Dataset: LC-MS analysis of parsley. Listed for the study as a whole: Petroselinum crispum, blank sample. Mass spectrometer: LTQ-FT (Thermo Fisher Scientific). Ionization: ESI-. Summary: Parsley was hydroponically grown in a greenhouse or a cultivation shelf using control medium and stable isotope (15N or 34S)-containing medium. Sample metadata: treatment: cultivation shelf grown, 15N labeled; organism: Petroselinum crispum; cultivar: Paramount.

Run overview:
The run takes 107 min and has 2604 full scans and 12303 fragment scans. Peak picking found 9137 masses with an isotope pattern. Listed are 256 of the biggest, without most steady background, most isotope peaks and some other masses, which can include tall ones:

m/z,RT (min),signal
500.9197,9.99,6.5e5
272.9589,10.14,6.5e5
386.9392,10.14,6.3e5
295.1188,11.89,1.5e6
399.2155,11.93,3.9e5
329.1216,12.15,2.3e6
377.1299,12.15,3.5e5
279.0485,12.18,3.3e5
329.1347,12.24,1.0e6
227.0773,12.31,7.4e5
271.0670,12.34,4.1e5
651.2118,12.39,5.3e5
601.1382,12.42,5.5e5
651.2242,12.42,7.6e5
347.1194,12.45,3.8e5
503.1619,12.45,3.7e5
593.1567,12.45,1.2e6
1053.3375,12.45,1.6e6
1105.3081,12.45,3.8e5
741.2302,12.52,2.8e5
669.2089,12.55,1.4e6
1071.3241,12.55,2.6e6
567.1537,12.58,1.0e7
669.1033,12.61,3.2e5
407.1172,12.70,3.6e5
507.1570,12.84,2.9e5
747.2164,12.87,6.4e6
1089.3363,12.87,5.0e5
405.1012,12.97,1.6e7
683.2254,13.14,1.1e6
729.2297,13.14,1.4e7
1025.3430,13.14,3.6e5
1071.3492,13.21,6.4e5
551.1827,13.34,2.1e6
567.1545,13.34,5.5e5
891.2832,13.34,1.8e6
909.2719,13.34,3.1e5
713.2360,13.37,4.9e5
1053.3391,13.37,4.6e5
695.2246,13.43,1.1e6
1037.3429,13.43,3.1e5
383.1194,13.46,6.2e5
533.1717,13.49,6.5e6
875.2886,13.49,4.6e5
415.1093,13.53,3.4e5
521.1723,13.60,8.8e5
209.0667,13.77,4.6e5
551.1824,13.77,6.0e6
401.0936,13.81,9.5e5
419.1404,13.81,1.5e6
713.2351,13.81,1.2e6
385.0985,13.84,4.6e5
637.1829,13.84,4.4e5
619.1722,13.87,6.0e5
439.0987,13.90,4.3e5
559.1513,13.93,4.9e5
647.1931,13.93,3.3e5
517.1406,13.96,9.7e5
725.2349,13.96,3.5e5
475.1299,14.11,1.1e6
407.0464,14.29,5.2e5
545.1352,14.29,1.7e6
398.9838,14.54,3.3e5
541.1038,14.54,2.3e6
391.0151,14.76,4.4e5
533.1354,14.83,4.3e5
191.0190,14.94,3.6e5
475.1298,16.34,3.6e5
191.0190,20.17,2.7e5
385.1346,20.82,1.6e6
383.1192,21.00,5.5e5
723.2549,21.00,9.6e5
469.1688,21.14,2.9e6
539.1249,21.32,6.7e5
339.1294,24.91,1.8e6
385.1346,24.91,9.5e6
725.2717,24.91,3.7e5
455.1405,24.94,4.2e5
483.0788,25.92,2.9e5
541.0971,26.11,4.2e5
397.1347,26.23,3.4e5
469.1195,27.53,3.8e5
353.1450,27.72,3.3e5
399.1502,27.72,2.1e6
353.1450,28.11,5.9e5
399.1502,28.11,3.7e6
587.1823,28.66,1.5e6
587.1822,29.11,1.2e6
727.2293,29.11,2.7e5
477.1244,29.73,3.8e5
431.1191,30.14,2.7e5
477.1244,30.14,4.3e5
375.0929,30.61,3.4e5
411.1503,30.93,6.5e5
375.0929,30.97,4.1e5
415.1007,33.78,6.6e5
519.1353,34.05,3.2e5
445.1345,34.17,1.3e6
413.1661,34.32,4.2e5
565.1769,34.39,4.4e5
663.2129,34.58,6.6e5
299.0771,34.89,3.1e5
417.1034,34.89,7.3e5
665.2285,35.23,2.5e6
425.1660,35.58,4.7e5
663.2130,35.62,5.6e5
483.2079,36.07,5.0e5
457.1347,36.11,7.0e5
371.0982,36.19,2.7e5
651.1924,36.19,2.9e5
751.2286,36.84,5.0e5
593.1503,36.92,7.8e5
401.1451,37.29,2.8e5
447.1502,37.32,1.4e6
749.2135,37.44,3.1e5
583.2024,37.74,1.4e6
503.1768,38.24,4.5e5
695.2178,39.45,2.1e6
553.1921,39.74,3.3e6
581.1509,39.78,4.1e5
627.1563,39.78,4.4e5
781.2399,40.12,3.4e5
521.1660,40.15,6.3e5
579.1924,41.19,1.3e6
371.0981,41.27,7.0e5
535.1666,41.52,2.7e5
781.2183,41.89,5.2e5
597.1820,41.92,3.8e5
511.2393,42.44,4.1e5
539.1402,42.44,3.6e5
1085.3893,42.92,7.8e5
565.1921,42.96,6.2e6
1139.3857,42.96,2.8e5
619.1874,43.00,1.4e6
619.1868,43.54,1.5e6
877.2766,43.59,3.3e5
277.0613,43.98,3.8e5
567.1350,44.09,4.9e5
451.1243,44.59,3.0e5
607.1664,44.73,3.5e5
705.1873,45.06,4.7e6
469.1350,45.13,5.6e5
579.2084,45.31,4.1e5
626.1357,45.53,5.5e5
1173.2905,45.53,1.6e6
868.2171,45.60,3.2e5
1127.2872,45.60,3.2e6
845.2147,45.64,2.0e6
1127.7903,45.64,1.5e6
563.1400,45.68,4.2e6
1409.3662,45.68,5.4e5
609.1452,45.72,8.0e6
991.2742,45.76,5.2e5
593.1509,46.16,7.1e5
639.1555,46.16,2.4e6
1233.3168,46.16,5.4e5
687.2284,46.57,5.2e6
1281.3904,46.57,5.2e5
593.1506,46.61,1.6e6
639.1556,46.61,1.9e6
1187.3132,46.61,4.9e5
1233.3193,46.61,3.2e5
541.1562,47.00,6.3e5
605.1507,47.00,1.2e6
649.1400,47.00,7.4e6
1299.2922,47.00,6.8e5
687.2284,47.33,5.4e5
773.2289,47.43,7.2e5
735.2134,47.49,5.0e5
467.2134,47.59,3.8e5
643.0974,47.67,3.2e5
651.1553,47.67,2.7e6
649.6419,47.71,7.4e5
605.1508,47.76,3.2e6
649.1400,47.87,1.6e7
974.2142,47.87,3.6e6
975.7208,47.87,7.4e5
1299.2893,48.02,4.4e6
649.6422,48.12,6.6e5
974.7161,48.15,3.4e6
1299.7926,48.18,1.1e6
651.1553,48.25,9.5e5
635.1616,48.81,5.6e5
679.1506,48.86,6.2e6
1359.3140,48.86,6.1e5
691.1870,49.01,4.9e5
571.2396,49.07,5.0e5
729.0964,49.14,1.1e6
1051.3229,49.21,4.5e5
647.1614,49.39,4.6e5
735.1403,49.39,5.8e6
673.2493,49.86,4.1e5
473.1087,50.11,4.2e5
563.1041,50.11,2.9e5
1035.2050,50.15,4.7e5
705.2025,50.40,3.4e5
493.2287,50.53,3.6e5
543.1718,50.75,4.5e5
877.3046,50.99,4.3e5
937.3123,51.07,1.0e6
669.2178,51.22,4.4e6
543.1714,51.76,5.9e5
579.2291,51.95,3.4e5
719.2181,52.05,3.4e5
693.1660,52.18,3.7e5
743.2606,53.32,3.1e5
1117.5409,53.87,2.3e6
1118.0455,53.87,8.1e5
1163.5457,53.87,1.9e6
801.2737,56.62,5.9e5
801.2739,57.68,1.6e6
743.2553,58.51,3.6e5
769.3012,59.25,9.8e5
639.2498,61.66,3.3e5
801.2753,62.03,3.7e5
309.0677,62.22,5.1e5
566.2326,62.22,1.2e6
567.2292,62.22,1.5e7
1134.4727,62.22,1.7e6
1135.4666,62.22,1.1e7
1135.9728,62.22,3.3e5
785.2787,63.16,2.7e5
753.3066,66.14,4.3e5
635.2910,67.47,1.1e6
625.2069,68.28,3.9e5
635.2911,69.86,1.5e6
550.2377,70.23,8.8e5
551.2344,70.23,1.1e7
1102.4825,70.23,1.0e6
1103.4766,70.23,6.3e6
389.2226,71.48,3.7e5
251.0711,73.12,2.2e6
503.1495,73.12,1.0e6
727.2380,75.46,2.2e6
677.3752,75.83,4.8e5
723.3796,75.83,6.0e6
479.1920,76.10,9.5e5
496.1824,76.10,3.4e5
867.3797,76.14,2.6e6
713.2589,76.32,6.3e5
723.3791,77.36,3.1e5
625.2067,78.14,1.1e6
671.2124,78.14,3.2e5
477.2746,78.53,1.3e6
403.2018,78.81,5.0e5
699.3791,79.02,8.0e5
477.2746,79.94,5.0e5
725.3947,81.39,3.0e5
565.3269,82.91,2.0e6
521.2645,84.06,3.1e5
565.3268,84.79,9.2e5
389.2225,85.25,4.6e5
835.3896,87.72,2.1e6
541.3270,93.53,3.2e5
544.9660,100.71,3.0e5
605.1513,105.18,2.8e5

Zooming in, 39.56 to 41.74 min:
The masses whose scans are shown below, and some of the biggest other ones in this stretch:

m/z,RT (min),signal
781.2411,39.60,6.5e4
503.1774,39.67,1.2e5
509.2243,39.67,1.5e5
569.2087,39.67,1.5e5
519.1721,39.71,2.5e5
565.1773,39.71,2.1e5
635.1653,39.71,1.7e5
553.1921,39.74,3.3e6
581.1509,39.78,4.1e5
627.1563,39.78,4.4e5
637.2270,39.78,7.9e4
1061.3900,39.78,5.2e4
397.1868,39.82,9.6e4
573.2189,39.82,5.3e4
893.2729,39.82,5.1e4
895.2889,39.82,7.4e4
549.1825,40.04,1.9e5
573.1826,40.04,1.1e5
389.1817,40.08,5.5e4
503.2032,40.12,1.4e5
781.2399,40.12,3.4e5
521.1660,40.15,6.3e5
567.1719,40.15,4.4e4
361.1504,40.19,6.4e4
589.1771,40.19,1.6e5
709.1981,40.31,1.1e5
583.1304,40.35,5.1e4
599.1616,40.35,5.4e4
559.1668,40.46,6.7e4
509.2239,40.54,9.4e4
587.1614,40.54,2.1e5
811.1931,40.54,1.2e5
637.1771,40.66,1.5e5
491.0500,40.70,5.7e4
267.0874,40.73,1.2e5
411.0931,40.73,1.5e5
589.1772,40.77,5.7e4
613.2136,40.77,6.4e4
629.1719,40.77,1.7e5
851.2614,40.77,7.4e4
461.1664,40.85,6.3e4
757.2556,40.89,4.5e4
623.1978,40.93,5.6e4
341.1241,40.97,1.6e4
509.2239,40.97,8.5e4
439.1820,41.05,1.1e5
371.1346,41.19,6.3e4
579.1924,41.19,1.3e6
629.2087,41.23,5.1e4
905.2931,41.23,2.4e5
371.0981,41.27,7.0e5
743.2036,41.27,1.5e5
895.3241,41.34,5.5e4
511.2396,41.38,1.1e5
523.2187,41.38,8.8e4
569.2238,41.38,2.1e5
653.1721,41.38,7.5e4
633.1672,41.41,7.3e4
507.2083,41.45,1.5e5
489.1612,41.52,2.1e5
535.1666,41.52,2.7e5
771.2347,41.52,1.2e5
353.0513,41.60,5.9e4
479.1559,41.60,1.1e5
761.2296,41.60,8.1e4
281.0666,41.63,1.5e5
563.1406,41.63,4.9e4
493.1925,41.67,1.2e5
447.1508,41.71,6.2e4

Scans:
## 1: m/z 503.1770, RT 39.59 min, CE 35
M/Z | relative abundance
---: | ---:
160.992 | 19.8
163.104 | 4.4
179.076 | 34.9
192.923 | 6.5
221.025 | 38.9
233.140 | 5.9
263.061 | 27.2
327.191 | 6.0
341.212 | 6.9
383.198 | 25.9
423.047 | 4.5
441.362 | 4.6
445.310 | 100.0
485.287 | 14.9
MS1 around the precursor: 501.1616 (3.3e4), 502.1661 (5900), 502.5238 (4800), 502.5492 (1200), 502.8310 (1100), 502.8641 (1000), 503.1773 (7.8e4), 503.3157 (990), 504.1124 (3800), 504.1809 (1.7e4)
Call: Tentative composition C22H31O13-. Some main peaks are unassigned, so the spectrum may be mixed.

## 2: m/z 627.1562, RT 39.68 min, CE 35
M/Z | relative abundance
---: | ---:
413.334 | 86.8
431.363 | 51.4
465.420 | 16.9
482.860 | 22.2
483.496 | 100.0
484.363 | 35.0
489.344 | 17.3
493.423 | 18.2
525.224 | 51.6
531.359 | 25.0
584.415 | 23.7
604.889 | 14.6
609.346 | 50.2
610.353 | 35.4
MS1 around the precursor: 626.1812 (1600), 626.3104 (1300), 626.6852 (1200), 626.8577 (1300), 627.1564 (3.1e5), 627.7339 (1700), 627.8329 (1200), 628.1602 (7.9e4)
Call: Tentative composition C27H31O17-. Some main peaks are unassigned, so the spectrum may be mixed.

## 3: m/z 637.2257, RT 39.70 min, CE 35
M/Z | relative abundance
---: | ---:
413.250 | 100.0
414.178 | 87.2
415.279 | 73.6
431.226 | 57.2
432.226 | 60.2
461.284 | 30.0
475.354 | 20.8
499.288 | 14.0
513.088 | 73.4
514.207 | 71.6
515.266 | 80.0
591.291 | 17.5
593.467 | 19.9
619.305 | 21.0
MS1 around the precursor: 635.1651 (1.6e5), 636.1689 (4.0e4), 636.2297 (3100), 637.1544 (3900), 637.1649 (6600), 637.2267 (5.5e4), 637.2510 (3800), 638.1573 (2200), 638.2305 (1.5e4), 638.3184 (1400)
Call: Candidate ion formulas, none certain: C30H41N2O9S2- 0.12.

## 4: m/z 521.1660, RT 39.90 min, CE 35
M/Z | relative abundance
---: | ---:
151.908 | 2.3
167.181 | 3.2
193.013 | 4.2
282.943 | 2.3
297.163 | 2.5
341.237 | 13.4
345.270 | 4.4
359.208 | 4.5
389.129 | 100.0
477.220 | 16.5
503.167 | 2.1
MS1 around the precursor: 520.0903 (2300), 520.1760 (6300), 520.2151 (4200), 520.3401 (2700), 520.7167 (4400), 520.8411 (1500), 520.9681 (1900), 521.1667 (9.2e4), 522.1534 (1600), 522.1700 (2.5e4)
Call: Tentative composition C25H29O12-. A better scan would help confirm this. Some main peaks are unassigned, so the spectrum may be mixed.

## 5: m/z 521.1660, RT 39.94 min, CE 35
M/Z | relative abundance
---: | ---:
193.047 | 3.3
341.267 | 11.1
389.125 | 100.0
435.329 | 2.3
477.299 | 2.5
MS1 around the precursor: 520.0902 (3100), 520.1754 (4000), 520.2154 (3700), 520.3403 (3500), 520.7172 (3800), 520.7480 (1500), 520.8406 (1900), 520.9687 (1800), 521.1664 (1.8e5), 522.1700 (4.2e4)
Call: Tentative composition C25H29O12-. Estimated probability 0.77.
Annotated peaks:
- 389.125 = C20H21O8-

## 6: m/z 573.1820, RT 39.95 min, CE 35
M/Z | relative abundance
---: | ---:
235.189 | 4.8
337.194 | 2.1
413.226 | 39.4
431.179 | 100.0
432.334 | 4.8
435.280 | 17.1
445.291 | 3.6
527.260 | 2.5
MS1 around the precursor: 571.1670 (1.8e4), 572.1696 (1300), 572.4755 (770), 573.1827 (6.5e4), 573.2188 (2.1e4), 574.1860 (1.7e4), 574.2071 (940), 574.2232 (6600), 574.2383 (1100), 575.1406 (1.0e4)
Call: Not annotated.

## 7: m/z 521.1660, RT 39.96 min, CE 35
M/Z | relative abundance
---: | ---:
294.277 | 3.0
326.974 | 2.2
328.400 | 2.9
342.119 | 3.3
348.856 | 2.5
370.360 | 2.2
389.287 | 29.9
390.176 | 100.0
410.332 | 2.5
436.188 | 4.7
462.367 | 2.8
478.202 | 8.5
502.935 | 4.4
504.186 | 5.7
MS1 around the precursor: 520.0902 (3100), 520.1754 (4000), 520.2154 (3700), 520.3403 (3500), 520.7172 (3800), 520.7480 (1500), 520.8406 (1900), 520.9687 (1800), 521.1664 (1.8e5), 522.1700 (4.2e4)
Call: Tentative composition C25H29O12-. A better scan would help confirm this. Some main peaks are unassigned, so the spectrum may be mixed.

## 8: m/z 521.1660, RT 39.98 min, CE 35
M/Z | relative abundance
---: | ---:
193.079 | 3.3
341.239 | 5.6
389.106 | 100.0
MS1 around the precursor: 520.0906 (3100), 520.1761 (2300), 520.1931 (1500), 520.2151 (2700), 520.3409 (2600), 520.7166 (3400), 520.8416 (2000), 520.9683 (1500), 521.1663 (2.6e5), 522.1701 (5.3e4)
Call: Tentative composition C25H29O12-. A better scan would help confirm this.

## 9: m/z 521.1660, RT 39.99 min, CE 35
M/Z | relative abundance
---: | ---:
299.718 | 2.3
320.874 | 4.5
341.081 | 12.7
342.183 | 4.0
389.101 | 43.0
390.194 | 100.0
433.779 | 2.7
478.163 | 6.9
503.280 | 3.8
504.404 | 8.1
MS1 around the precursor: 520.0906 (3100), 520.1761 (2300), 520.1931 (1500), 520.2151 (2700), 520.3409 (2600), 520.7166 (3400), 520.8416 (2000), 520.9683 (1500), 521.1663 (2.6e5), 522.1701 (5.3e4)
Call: Tentative composition C25H29O12-. A better scan would help confirm this. Some main peaks are unassigned, so the spectrum may be mixed.

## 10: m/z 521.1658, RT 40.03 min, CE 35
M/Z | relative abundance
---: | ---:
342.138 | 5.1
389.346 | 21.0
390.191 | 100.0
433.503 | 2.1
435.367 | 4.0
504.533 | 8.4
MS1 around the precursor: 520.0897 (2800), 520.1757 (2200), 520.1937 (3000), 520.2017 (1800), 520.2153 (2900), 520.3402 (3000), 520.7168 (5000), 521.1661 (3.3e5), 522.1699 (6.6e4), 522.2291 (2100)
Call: Tentative composition C25H29O12-. A better scan would help confirm this. Some main peaks are unassigned, so the spectrum may be mixed.

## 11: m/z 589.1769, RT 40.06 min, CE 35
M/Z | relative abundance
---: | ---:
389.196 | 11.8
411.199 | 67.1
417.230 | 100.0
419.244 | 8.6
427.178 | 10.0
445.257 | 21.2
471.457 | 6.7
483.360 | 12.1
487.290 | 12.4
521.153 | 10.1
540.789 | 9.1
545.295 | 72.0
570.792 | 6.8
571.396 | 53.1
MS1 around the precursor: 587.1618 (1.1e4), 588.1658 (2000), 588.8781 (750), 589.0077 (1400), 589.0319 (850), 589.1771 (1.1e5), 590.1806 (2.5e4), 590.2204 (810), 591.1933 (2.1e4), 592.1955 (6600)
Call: Tentative composition C25H33O16-.

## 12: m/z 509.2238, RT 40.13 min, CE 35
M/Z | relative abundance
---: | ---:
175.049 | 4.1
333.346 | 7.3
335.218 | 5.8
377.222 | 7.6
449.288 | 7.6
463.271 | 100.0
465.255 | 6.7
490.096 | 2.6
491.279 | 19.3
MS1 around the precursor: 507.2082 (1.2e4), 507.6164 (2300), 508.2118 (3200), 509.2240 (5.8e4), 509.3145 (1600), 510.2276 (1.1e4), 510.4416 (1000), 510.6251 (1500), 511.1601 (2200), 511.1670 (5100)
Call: Tentative composition C22H37O13-. Another ion of the same compound would help confirm this. Some main peaks are unassigned, so the spectrum may be mixed.

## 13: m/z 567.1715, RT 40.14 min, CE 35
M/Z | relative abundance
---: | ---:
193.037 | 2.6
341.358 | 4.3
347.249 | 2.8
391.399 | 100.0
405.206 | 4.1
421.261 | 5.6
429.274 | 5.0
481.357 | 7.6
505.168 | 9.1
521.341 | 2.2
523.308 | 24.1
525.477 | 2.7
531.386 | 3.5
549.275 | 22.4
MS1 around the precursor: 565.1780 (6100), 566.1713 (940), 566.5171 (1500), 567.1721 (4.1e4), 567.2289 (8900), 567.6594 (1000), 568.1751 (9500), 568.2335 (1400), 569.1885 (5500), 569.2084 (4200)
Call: Tentative composition C26H31O14-. Some main peaks are unassigned, so the spectrum may be mixed.

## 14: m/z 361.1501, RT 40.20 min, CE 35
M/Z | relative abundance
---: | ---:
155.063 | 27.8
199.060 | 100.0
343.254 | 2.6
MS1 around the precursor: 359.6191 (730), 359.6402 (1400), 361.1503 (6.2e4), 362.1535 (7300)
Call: Tentative composition C16H25O9-. A better scan would help confirm this.

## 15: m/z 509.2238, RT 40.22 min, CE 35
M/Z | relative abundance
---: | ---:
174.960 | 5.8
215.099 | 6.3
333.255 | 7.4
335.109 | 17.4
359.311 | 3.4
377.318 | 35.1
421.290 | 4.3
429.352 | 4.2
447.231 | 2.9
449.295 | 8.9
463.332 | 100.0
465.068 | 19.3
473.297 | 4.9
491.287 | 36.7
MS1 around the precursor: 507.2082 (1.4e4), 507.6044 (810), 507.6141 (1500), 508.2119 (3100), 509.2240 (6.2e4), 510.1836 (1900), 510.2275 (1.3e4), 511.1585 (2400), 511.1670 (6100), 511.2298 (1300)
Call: Tentative composition C22H37O13-. Another ion of the same compound would help confirm this. Some main peaks are unassigned, so the spectrum may be mixed.

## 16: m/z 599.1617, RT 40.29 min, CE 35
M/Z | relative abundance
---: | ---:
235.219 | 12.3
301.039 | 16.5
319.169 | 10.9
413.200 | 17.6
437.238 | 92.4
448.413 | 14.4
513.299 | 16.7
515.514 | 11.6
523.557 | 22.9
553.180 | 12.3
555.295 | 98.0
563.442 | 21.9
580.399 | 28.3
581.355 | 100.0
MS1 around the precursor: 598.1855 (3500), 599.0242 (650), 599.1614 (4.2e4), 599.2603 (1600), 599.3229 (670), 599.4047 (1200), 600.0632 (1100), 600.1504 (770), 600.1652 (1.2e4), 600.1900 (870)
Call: Tentative composition C26H31O16-. A better scan would help confirm this. Some main peaks are unassigned, so the spectrum may be mixed.

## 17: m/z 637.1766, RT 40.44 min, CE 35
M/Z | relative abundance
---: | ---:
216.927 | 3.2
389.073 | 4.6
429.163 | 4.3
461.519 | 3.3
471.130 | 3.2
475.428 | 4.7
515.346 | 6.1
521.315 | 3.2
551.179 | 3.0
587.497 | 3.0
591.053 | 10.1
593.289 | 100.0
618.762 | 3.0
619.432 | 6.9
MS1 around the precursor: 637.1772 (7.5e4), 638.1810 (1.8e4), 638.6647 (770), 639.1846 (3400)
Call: Tentative composition C29H33O16-. Some main peaks are unassigned, so the spectrum may be mixed.

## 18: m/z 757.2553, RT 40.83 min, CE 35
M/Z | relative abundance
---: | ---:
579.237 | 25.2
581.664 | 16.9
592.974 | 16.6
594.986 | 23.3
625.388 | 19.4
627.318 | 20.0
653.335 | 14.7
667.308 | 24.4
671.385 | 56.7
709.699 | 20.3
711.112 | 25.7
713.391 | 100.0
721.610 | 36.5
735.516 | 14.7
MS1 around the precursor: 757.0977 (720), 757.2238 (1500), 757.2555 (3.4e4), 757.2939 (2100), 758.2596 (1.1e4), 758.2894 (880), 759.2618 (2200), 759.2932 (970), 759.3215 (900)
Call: Tentative composition C34H45O19-. Some main peaks are unassigned, so the spectrum may be mixed.

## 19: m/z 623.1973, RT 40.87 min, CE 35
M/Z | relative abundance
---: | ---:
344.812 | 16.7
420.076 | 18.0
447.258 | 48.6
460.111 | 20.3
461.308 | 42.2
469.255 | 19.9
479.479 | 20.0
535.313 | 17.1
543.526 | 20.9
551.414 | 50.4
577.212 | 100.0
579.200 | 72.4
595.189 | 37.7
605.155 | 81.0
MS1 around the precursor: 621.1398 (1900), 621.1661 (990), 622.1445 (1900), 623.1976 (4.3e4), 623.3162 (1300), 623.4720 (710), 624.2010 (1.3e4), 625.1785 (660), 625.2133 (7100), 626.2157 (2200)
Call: Tentative composition C29H35O15-. A better scan would help confirm this. Some main peaks are unassigned, so the spectrum may be mixed.

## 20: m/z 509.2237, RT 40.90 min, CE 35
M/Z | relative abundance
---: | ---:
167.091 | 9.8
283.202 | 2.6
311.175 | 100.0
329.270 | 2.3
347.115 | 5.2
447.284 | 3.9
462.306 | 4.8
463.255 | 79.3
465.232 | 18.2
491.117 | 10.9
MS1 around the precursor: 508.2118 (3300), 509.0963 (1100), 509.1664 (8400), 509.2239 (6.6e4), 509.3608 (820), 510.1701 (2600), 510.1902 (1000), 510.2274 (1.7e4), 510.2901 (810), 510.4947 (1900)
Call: Tentative composition C22H37O13-. Another ion of the same compound would help confirm this.

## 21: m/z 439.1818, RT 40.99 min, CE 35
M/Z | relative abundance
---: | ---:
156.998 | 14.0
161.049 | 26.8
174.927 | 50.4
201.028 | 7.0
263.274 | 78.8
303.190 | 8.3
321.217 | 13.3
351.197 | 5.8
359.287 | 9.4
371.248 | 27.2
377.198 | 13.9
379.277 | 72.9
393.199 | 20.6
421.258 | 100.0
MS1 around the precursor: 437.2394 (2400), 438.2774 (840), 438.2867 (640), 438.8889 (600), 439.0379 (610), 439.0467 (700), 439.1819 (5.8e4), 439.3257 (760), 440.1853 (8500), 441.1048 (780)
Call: Tentative composition C18H31O12-. Some main peaks are unassigned, so the spectrum may be mixed.

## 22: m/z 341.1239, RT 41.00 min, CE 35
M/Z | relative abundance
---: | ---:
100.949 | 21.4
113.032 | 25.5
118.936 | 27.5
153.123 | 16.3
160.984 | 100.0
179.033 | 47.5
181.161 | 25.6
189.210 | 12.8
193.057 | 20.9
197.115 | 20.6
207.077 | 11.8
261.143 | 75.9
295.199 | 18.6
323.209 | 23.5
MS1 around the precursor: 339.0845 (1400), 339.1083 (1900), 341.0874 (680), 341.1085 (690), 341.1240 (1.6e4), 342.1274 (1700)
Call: Tentative composition C16H21O8-. A better scan would help confirm this. Some main peaks are unassigned, so the spectrum may be mixed.

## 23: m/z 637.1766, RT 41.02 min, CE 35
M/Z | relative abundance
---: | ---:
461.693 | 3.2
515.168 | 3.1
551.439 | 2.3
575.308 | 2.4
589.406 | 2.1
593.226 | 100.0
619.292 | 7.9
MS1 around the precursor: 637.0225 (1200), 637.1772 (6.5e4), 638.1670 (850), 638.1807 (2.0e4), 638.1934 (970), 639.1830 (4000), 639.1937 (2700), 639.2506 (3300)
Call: Tentative composition C29H33O16-. Some main peaks are unassigned, so the spectrum may be mixed.

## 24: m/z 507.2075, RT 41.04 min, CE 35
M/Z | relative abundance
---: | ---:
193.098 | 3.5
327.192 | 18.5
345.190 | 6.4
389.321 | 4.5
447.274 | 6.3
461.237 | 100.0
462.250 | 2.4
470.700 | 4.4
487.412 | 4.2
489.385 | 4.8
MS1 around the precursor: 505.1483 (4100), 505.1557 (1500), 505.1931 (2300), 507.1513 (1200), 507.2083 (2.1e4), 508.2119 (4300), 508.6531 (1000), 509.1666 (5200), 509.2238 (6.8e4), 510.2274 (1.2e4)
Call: Tentative composition C22H35O13-. Another ion of the same compound would help confirm this. Some main peaks are unassigned, so the spectrum may be mixed.

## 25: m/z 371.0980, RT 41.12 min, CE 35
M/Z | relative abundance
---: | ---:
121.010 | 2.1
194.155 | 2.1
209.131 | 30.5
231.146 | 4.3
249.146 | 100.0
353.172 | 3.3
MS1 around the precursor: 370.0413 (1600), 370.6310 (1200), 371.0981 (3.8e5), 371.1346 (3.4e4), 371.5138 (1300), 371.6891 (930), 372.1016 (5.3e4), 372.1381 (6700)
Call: Candidate ion formulas, none certain: C12H25N2O5P2S- 0.16.

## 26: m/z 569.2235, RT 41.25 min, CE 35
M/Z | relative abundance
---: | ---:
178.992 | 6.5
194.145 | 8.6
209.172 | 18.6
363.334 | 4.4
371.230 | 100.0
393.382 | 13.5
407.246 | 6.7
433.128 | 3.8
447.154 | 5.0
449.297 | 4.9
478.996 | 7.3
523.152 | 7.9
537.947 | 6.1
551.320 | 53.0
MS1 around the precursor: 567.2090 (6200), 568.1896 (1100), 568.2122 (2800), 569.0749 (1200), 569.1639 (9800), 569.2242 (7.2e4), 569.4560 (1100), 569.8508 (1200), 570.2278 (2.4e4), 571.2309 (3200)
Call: Tentative composition C27H37O13-.

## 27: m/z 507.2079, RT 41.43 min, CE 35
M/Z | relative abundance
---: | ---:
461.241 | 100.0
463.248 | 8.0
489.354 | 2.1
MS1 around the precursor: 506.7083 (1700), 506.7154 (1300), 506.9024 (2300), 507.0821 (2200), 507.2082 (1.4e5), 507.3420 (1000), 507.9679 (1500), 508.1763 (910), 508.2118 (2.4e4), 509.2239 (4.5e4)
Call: Tentative composition C22H35O13-. A better scan would help confirm this. Some main peaks are unassigned, so the spectrum may be mixed.

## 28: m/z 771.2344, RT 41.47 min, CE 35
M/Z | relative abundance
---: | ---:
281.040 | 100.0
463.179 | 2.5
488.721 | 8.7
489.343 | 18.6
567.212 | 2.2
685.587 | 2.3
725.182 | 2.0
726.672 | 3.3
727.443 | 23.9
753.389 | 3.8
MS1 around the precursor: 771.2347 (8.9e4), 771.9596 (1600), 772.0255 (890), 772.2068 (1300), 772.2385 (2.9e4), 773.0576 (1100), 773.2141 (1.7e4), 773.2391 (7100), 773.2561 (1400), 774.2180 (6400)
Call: Tentative composition C34H43O20-. Estimated probability 0.65.

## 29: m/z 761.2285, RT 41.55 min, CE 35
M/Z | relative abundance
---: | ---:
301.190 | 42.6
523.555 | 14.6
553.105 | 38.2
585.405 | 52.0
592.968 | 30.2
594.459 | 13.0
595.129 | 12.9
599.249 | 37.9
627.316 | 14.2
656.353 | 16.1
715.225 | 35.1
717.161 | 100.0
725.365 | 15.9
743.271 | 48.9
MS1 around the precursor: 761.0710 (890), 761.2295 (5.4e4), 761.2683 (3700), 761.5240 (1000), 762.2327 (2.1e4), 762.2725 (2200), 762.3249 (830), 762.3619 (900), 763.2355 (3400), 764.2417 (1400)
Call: Tentative composition C36H41O18-. Some main peaks are unassigned, so the spectrum may be mixed.

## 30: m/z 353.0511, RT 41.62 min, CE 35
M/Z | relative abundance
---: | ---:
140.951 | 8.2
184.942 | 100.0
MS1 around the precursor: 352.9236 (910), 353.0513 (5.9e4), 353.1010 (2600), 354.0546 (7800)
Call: Reads as inorganic or metal-containing ion. Estimated probability 0.65.

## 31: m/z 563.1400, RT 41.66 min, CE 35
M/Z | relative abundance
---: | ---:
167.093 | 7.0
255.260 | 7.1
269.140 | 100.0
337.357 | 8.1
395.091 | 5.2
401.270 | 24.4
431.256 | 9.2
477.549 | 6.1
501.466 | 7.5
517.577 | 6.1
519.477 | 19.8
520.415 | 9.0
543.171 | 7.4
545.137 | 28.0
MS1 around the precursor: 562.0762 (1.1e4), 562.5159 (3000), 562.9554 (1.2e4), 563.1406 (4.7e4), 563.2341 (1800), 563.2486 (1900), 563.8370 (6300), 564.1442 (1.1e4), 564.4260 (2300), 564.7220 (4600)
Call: Tentative composition C26H27O14-. Estimated probability 0.57.
Annotated peaks:
- 167.093 = C6H15O5-
- 269.140 = C14H21O5-

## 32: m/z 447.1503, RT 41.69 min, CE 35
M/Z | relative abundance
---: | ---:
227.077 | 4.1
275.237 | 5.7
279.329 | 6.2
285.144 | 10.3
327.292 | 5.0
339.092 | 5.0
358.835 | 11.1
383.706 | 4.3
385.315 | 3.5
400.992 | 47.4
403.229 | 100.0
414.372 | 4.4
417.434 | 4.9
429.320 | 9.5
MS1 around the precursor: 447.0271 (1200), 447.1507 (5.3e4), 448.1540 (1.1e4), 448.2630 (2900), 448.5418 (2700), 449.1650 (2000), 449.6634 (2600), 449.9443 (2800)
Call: Tentative composition C19H27O12-. Some main peaks are unassigned, so the spectrum may be mixed.

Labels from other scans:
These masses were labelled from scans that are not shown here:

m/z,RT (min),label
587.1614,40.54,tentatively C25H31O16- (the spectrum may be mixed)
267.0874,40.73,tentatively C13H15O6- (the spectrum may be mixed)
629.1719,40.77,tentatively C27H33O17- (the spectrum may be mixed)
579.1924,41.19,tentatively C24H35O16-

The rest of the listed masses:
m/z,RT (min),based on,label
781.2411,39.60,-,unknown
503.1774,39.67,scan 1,tentatively C22H31O13- (the spectrum may be mixed)
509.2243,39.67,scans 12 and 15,tentatively C22H37O13- (the spectrum may be mixed)
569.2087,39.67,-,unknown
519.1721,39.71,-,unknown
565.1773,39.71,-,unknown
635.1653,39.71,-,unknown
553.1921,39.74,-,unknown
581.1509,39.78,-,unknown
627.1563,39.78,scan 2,tentatively C27H31O17- (the spectrum may be mixed)
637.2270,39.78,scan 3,unknown
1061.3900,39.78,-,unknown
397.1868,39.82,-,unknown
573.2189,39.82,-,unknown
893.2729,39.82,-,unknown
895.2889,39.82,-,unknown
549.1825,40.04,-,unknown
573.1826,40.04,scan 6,unknown
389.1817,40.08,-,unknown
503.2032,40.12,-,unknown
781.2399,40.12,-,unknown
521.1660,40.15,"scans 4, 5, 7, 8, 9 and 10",tentatively C25H29O12- (the spectrum may be mixed)
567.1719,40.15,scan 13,tentatively C26H31O14- (the spectrum may be mixed)
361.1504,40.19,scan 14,tentatively C16H25O9-
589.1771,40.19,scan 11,tentatively C25H33O16-
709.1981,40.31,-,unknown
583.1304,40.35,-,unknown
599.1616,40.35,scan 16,tentatively C26H31O16- (the spectrum may be mixed)
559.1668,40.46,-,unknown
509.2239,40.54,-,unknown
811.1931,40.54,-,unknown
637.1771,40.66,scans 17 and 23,tentatively C29H33O16- (the spectrum may be mixed)
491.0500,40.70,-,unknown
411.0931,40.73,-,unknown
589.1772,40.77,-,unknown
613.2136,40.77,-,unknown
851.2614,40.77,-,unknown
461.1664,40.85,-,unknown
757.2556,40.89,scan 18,tentatively C34H45O19- (the spectrum may be mixed)
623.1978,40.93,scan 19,tentatively C29H35O15- (the spectrum may be mixed)
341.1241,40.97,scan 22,tentatively C16H21O8- (the spectrum may be mixed)
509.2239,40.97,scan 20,tentatively C22H37O13-
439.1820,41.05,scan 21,tentatively C18H31O12- (the spectrum may be mixed)
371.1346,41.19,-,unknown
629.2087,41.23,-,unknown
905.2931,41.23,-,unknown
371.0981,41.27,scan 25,unknown
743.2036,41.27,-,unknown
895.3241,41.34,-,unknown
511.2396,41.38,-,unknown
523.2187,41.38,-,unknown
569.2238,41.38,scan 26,tentatively C27H37O13-
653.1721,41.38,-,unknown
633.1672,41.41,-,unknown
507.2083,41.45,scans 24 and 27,tentatively C22H35O13- (the spectrum may be mixed)
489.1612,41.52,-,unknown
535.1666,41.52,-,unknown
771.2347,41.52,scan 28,tentatively C34H43O20-
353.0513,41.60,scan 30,probably an inorganic or metal-containing ion
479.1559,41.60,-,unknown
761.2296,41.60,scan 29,tentatively C36H41O18- (the spectrum may be mixed)
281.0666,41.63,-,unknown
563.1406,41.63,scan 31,tentatively C26H27O14-
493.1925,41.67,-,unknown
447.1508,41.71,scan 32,tentatively C19H27O12- (the spectrum may be mixed)